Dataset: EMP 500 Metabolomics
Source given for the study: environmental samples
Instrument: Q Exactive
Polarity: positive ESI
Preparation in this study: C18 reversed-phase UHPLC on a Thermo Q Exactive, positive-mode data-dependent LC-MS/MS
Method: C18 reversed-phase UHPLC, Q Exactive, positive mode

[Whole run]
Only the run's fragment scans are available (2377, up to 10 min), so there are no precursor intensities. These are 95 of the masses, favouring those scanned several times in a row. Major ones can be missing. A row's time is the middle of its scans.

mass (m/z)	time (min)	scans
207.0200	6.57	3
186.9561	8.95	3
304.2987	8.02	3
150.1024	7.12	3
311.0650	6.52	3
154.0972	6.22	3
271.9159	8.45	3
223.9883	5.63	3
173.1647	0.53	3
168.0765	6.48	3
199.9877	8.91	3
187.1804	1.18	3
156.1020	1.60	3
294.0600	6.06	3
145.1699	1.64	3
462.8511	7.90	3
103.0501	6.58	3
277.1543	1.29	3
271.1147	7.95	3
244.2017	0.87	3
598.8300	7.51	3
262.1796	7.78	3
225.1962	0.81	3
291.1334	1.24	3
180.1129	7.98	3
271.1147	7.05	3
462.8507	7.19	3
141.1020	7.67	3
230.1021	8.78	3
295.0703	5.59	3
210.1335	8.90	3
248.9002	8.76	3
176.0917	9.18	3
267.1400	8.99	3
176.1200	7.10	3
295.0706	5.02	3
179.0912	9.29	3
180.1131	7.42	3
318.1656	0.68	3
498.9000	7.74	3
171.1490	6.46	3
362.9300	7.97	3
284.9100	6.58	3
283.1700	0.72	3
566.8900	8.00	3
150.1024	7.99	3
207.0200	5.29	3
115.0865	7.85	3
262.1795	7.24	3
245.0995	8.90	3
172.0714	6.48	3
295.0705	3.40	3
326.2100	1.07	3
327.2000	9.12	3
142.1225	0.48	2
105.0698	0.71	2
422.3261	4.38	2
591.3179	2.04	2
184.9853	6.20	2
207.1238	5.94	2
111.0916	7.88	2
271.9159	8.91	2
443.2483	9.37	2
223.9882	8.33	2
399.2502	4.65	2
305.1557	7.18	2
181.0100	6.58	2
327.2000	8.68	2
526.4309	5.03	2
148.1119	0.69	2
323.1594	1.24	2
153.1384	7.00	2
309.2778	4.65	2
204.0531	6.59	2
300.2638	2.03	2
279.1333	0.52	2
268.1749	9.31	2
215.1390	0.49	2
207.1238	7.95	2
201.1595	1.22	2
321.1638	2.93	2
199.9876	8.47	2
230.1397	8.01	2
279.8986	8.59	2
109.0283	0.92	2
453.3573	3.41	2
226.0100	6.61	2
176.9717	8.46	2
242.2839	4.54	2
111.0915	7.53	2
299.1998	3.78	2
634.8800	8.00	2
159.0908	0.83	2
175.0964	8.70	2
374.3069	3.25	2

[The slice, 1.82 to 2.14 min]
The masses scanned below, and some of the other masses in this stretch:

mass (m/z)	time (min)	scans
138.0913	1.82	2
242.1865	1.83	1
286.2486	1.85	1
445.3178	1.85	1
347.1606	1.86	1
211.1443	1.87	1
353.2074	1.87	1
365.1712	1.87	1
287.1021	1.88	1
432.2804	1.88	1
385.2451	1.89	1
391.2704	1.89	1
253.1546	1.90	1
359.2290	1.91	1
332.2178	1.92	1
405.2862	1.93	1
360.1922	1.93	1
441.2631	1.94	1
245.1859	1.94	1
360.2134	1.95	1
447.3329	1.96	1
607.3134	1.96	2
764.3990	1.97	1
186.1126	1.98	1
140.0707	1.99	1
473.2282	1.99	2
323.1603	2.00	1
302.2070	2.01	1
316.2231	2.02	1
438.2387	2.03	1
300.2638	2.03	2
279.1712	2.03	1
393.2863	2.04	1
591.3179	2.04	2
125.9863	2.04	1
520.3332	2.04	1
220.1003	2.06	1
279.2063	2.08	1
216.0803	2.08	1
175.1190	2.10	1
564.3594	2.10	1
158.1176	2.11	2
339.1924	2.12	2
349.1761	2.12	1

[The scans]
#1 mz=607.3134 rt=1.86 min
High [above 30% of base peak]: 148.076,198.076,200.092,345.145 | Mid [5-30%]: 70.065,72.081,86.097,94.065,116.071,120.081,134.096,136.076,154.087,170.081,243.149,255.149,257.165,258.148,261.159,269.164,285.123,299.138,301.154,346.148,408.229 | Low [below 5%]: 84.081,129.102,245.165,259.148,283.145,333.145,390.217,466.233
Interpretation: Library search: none. Formula candidates: C33H43N4O7+ 0.12; C38H43N2O5+ 0.08. Fragments with one fitting formula: 154.087 C8H12NO2+, 136.076 C8H10NO+, 134.096 C9H12N+, 120.081 C8H10N+, 116.071 C5H10NO2+, 94.065 C6H8N+, 86.097 C5H12N+, 72.081 C4H10N+, 70.065 C4H8N+.

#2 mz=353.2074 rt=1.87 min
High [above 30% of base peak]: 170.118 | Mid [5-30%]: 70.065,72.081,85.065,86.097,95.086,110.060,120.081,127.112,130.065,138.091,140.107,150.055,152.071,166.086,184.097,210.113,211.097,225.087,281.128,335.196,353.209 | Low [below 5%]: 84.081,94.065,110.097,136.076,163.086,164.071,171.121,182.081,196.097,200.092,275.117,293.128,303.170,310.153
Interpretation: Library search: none. Formula candidates: C18H29N2O5+ 0.88. If right, neutral C18H28N2O5, [M+H]+. Under C18H29N2O5+: assigned product ions: 335.196 C18H27N2O4+, 225.087 C10H13N2O4+, 211.097 C11H15O4+, 210.113 C11H16NO3+, 196.097 C10H14NO3+, 184.097 C9H14NO3+, 170.118 C9H16NO2+, 166.086 C9H12NO2+, 152.071 C8H10NO2+, 150.055 C8H8NO2+, 140.107 C8H14NO+, 138.091 C8H12NO+, 130.065 C9H8N+, 127.112 C8H15O+, 120.081 C8H10N+, 110.097 C7H12N+, 110.060 C6H8NO+, 95.086 C7H11+, 86.097 C5H12N+, 85.065 C5H9O+, 84.081 C5H10N+, 72.081 C4H10N+, 70.065 C4H8N+.

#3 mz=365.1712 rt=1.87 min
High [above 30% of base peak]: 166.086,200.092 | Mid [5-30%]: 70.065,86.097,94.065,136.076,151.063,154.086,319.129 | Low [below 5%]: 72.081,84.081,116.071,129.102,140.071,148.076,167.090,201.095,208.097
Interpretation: Best ion formula, uncertain: C18H25N2O6+. (p = 0.53).
Peak assignments: 70.065: C4H8N+; 72.081: C4H10N+; 86.097: C5H12N+; 94.065: C6H8N+; 136.076: C8H10NO+; 140.071: C7H10NO2+; 151.063: C8H9NO2+•; 154.086: C8H12NO2+; 166.086: C9H12NO2+; 200.092: C9H14NO4+; 319.129: C16H19N2O5+ (loss of C2H6O)

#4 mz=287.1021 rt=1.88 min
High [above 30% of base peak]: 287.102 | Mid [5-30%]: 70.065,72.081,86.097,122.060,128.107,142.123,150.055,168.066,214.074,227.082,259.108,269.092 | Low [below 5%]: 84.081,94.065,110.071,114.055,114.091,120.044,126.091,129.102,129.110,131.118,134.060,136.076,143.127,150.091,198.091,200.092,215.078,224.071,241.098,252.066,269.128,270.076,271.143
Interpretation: Best ion formula, uncertain: C15H15N2O4+. (p = 0.55).
Peak assignments: 70.065: C4H8N+; 84.081: C5H10N+; 94.065: C6H8N+; 114.055: C5H8NO2+; 120.044: C7H6NO+; 122.060: C7H8NO+; 134.060: C8H8NO+; 136.076: C8H10NO+; 150.055: C8H8NO2+; 150.091: C9H12NO+; 168.066: C8H10NO3+; 198.091: C13H12NO+ (loss of C2H3NO3); 214.074: C12H10N2O2+•; 224.071: C14H10NO2+ (loss of CH5NO2); 227.082: C13H11N2O2+ (loss of C2H4O2); 241.098: C14H13N2O2+ (loss of CH2O2); 252.066: C15H10NO3+ (loss of H2O + NH3); 259.108: C14H15N2O3+ (loss of CO); 269.092: C15H13N2O3+ (loss of H2O); 270.076: C15H12NO4+ (loss of NH3); 287.102: precursor

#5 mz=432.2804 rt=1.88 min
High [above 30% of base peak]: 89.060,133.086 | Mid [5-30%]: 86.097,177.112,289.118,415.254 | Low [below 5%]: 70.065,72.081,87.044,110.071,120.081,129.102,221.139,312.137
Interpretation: Likely Nonaethylene glycol, OCCOCCOCCOCCOCCOCCOCCOCCOCCO (C18H38O10, [M+NH4]+). (p = 0.86).
Candidates for C18H38O10 [M+NH4]+, with the chance of each: 0.86 Nonaethylene glycol, OCCOCCOCCOCCOCCOCCOCCOCCOCCO; 0.14 other
Peak assignments: 87.044: C4H7O2+; 89.060: C4H9O2+ (piece *CCOCCO); 133.086: C6H13O3+ (piece *CCOCCOCCO); 177.112: C8H17O4+ (piece *CCOCCOCCOCCO); 415.254: C18H39O10+ (loss of NH3)

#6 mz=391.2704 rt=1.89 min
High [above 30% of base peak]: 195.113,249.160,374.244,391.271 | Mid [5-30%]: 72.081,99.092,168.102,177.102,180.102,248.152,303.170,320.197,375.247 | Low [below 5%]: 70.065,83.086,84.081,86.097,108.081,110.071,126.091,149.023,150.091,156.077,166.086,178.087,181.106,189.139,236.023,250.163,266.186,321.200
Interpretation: Formula C21H34N4O3 ([M+H]+), rings plus double bonds: 7. No structure assigned.
Peak assignments: 70.065: C4H8N+; 72.081: C4H10N+; 83.086: C6H11+; 99.092: C5H11N2+; 126.091: C7H12NO+; 149.023: C8H5O3+; 156.077: C6H10N3O2+; 168.102: C9H14NO2+; 177.102: C10H13N2O+; 180.102: C10H14NO2+; 195.113: C10H15N2O2+; 249.160: C14H21N2O2+; 303.170: C17H23N2O3+ (loss of C4H12N2); 320.197: C17H26N3O3+ (loss of C4H9N); 374.244: C21H32N3O3+ (loss of NH3); 391.271: precursor

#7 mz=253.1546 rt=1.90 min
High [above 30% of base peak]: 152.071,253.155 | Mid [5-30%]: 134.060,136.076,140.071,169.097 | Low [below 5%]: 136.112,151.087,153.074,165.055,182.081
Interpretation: Ion C13H21N2O3+, likely [M+H]+ of C13H20N2O3; structure open. (p = 0.94).
Peak assignments: 134.060: C8H8NO+; 136.076: C8H10NO+; 140.071: C7H10NO2+; 152.071: C8H10NO2+; 169.097: C8H13N2O2+ (loss of C5H8O); 253.155: precursor

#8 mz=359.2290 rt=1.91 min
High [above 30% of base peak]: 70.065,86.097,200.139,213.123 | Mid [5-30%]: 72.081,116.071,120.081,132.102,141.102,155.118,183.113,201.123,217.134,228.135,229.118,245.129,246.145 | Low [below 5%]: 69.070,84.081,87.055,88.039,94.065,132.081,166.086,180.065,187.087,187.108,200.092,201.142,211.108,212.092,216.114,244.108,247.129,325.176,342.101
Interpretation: [M+H]+ of C16H30N4O5; a weak lead is Asn-Leu-Ile, CCC(C)C(NC(=O)C(CC(C)C)NC(=O)C(N)CC(N)=O)C(=O)O or something close to it. (p = 0.52). Likely class: Polypeptides.
Peak assignments: 69.070: C5H9+; 70.065: C4H8N+; 72.081: C4H10N+; 86.097: C5H12N+; 116.071: C5H10NO2+; 120.081: C8H10N+; 132.102: C6H14NO2+; 141.102: C7H13N2O+; 155.118: C8H15N2O+; 166.086: C9H12NO2+; 183.113: C9H15N2O2+; 200.092: C9H14NO4+; 200.139: C9H18N3O2+; 201.123: C9H17N2O3+; 213.123: C10H17N2O3+; 217.134: C13H17N2O+; 228.135: C10H18N3O3+; 229.118: C10H17N2O4+; 245.129: C14H17N2O2+; 246.145: C10H20N3O4+

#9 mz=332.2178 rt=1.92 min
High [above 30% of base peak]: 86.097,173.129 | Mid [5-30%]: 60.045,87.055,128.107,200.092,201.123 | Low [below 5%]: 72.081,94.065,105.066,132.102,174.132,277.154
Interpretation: Ion C15H30N3O5+, likely [M+H]+ of C15H29N3O5; structure open. (p = 0.99).
Candidates for C15H29N3O5 [M+H]+, with the chance of each: 0.16 Ser-Ile-Ile, CCC(C)C(NC(=O)C(NC(=O)C(N)CO)C(C)CC)C(=O)O; 0.10 Ser-Ile-Leu, CCC(C)C(NC(=O)C(N)CO)C(=O)NC(CC(C)C)C(=O)O; 0.04 Ser-Leu-Leu, CC(C)CC(NC(=O)C(CC(C)C)NC(=O)C(N)CO)C(=O)O; 0.04 Ser-Leu-Ile, CCC(C)C(NC(=O)C(CC(C)C)NC(=O)C(N)CO)C(=O)O; 0.66 other
Peak assignments: 60.045: C2H6NO+; 86.097: C5H12N+; 87.055: C3H7N2O+; 128.107: C7H14NO+; 173.129: C8H17N2O2+; 200.092: C9H14NO4+; 201.123: C9H17N2O3+

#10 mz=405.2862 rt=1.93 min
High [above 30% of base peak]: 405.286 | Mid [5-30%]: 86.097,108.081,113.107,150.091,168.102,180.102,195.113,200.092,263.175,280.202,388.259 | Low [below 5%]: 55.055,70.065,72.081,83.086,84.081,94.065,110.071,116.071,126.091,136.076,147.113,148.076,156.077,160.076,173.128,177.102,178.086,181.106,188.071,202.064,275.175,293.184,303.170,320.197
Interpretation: Best ion formula, uncertain: C22H37N4O3+. (p = 0.78).
Peak assignments: 55.055: C4H7+; 70.065: C4H8N+; 72.081: C4H10N+; 83.086: C6H11+; 84.081: C5H10N+; 86.097: C5H12N+; 94.065: C6H8N+; 108.081: C7H10N+; 110.071: C5H8N3+; 113.107: C6H13N2+; 116.071: C5H10NO2+; 126.091: C7H12NO+; 136.076: C8H10NO+; 147.113: C6H15N2O2+; 148.076: C9H10NO+; 150.091: C9H12NO+; 156.077: C6H10N3O2+; 160.076: C10H10NO+; 168.102: C9H14NO2+; 173.128: C8H17N2O2+; 177.102: C10H13N2O+; 178.086: C10H12NO2+; 180.102: C10H14NO2+; 188.071: C11H10NO2+; 195.113: C10H15N2O2+; 202.064: C15H8N+; 263.175: C15H23N2O2+; 275.175: C16H23N2O2+; 280.202: C15H26N3O2+; 303.170: C17H23N2O3+; 320.197: C17H26N3O3+ (loss of C5H11N); 388.259: C22H34N3O3+ (loss of NH3); 405.286: precursor

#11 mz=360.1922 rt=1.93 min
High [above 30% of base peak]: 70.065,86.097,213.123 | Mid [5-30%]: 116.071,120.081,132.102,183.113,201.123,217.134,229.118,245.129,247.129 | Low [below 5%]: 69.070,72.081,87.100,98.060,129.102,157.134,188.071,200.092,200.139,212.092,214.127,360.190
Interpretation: [M+H]+ of C19H25N3O4; probably Phe-Pro-Pro, NC(Cc1ccccc1)C(=O)N1CCCC1C(=O)N1CCCC1C(=O)O or a near isomer. (p = 0.72). Likely class: Polypeptides.
Peak assignments: 69.070: C5H9+; 70.065: C4H8N+; 72.081: C4H10N+; 86.097: C5H12N+; 116.071: C5H10NO2+; 120.081: C8H10N+; 132.102: C6H14NO2+; 183.113: C9H15N2O2+; 200.139: C9H18N3O2+; 201.123: C9H17N2O3+; 213.123: C10H17N2O3+; 217.134: C13H17N2O+; 229.118: C10H17N2O4+; 245.129: C14H17N2O2+; 360.190: precursor

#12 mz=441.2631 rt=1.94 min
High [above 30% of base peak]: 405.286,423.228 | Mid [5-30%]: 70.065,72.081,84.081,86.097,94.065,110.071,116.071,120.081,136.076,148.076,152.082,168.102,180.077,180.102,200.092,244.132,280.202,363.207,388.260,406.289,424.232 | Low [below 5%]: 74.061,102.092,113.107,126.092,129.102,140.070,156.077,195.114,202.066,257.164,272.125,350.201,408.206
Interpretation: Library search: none. No confident formula. Neutral losses: HCl to 405.286. Fragments with one fitting formula: 120.081 C8H10N+, 116.071 C5H10NO2+, 110.071 C5H8N3+, 94.065 C6H8N+, 86.097 C5H12N+, 84.081 C5H10N+, 72.081 C4H10N+, 70.065 C4H8N+.

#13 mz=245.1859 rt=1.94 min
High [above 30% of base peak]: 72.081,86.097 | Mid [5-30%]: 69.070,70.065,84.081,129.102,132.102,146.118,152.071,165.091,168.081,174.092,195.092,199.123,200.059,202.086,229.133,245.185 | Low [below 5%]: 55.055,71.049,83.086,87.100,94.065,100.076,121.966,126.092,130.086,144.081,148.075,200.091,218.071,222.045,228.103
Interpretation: Ion C12H25N2O3+, likely [M+H]+ of C12H24N2O3; structure open. (p = 0.86). Likely class: Carboxylic acids and derivatives.
Candidates for C12H24N2O3 [M+H]+, with the chance of each: 0.15 H-Leu-Ile-OH, CCC(C)C(NC(=O)C(N)CC(C)C)C(=O)O; 0.09 Isoleucylisoleucine, CCC(C)C(N)C(=O)NC(C(=O)O)C(C)CC; 0.76 other
Peak assignments: 55.055: C4H7+; 69.070: C5H9+; 70.065: C4H8N+; 72.081: C4H10N+; 84.081: C5H10N+; 86.097: C5H12N+; 126.092: C7H12NO+; 129.102: C6H13N2O+; 132.102: C6H14NO2+; 146.118: C7H16NO2+ (loss of C5H9NO); 245.185: precursor

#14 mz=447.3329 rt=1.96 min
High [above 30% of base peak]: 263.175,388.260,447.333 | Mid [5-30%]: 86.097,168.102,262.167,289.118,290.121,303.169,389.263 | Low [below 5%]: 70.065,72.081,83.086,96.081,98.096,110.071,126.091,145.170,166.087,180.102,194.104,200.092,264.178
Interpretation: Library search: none. Formula candidates: C25H43N4O3+ 0.09. Neutral losses: C3H9N to 388.260. Fragments with one fitting formula: 86.097 C5H12N+.

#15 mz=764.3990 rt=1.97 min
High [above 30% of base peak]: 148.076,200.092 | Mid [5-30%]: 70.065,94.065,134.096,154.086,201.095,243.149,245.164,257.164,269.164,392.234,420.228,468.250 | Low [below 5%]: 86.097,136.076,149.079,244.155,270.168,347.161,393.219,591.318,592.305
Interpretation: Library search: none. No confident formula. Fragments with one fitting formula: 154.086 C8H12NO2+, 134.096 C9H12N+, 94.065 C6H8N+, 70.065 C4H8N+.

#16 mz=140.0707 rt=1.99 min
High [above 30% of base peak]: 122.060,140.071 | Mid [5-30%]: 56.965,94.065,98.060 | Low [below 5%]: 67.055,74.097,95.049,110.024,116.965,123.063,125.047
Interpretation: Ion C7H10NO2+, likely [M+H]+ of C7H9NO2; structure open. (p = 0.86).
Peak assignments: 94.065: C6H8N+ (loss of CH2O2); 95.049: C6H7O+ (loss of CH3NO); 98.060: C5H8NO+ (loss of C2H2O); 122.060: C7H8NO+ (loss of H2O); 140.071: precursor

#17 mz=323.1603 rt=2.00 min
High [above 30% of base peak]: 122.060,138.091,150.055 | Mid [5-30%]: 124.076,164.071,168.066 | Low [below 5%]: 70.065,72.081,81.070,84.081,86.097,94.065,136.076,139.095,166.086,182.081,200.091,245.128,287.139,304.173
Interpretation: Best ion formula, uncertain: C16H23N2O5+. A better scan would help confirm this. (p = 0.73).
Peak assignments: 86.097: C5H12N+; 122.060: C7H8NO+; 124.076: C7H10NO+; 138.091: C8H12NO+; 150.055: C8H8NO2+; 164.071: C9H10NO2+; 168.066: C8H10NO3+; 182.081: C9H12NO3+

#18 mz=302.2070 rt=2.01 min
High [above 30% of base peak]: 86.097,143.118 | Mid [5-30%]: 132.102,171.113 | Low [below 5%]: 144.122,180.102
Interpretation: Ion C14H28N3O4+, likely [M+H]+ of C14H27N3O4; structure open. (p = 0.99).
Candidates for C14H27N3O4 [M+H]+, with the chance of each: 0.17 Gly-Ile-Ile, CCC(C)C(NC(=O)C(NC(=O)CN)C(C)CC)C(=O)O; 0.05 Gly-Leu-Ile, CCC(C)C(NC(=O)C(CC(C)C)NC(=O)CN)C(=O)O; 0.04 Gly-Ile-Leu, CCC(C)C(NC(=O)CN)C(=O)NC(CC(C)C)C(=O)O; 0.74 other
Peak assignments: 86.097: C5H12N+; 132.102: C6H14NO2+; 143.118: C7H15N2O+; 171.113: C8H15N2O2+

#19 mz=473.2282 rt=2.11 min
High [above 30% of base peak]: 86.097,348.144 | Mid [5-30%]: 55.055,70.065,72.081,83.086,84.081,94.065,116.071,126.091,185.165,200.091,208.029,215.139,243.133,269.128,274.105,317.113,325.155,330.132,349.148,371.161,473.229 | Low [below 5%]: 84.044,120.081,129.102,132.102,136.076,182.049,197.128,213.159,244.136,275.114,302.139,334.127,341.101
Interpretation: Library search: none. Formula candidates: C25H33N2O7+ 0.51. Under C25H33N2O7+: assigned ions: 371.161 C20H23N2O5+, 348.144 C18H22NO6+, 334.127 C17H20NO6+, 330.132 C18H20NO5+, 325.155 C19H21N2O3+, 317.113 C16H17N2O5+, 302.139 C17H20NO4+, 269.128 C16H17N2O2+, 243.133 C11H19N2O4+, 215.139 C10H19N2O3+, 200.091 C9H14NO4+, 185.165 C10H21N2O+, 132.102 C6H14NO2+, 129.102 C6H13N2O+, 126.091 C7H12NO+, 116.071 C5H10NO2+, 94.065 C6H8N+, 86.097 C5H12N+, 84.081 C5H10N+, 83.086 C6H11+, 72.081 C4H10N+, 70.065 C4H8N+, 55.055 C4H7+.

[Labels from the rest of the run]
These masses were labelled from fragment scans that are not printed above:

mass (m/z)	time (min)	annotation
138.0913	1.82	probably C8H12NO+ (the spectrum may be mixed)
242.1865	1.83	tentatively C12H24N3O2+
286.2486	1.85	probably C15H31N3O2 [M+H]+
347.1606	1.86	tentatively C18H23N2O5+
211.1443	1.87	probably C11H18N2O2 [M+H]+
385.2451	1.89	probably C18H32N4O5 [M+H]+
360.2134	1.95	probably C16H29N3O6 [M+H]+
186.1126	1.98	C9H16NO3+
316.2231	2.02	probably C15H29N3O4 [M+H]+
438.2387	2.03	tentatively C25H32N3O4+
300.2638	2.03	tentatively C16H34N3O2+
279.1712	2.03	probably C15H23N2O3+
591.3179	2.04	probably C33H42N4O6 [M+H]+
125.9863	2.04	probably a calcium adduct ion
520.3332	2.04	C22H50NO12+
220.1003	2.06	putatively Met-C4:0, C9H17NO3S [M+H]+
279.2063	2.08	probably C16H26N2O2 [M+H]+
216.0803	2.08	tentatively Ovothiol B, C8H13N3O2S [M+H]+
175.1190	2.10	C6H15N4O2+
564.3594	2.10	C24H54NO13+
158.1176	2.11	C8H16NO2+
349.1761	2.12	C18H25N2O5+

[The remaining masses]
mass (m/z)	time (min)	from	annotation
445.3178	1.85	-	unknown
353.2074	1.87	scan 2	unknown
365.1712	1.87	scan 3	tentatively C18H25N2O6+
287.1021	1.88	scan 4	tentatively C15H15N2O4+
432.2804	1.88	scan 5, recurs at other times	likely Nonaethylene glycol, C18H38O10 [M+NH4]+, usually a lab contaminant (perhaps background, or a peak's tail)
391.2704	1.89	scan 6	probably C21H34N4O3 [M+H]+
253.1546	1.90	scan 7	probably C13H20N2O3 [M+H]+
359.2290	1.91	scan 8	tentatively Asn-Leu-Ile or an isomer, C16H30N4O5 [M+H]+
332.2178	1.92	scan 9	probably C15H29N3O5 [M+H]+
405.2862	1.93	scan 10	tentatively C22H37N4O3+
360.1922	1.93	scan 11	likely Phe-Pro-Pro or an isomer, C19H25N3O4 [M+H]+
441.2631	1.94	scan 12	unknown
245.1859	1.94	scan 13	probably C12H24N2O3 [M+H]+
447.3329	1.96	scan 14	unknown
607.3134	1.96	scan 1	unknown
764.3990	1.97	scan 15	unknown
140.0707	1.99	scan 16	probably C7H9NO2 [M+H]+
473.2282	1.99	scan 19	unknown
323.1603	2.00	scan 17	tentatively C16H23N2O5+
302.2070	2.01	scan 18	probably C14H27N3O4 [M+H]+
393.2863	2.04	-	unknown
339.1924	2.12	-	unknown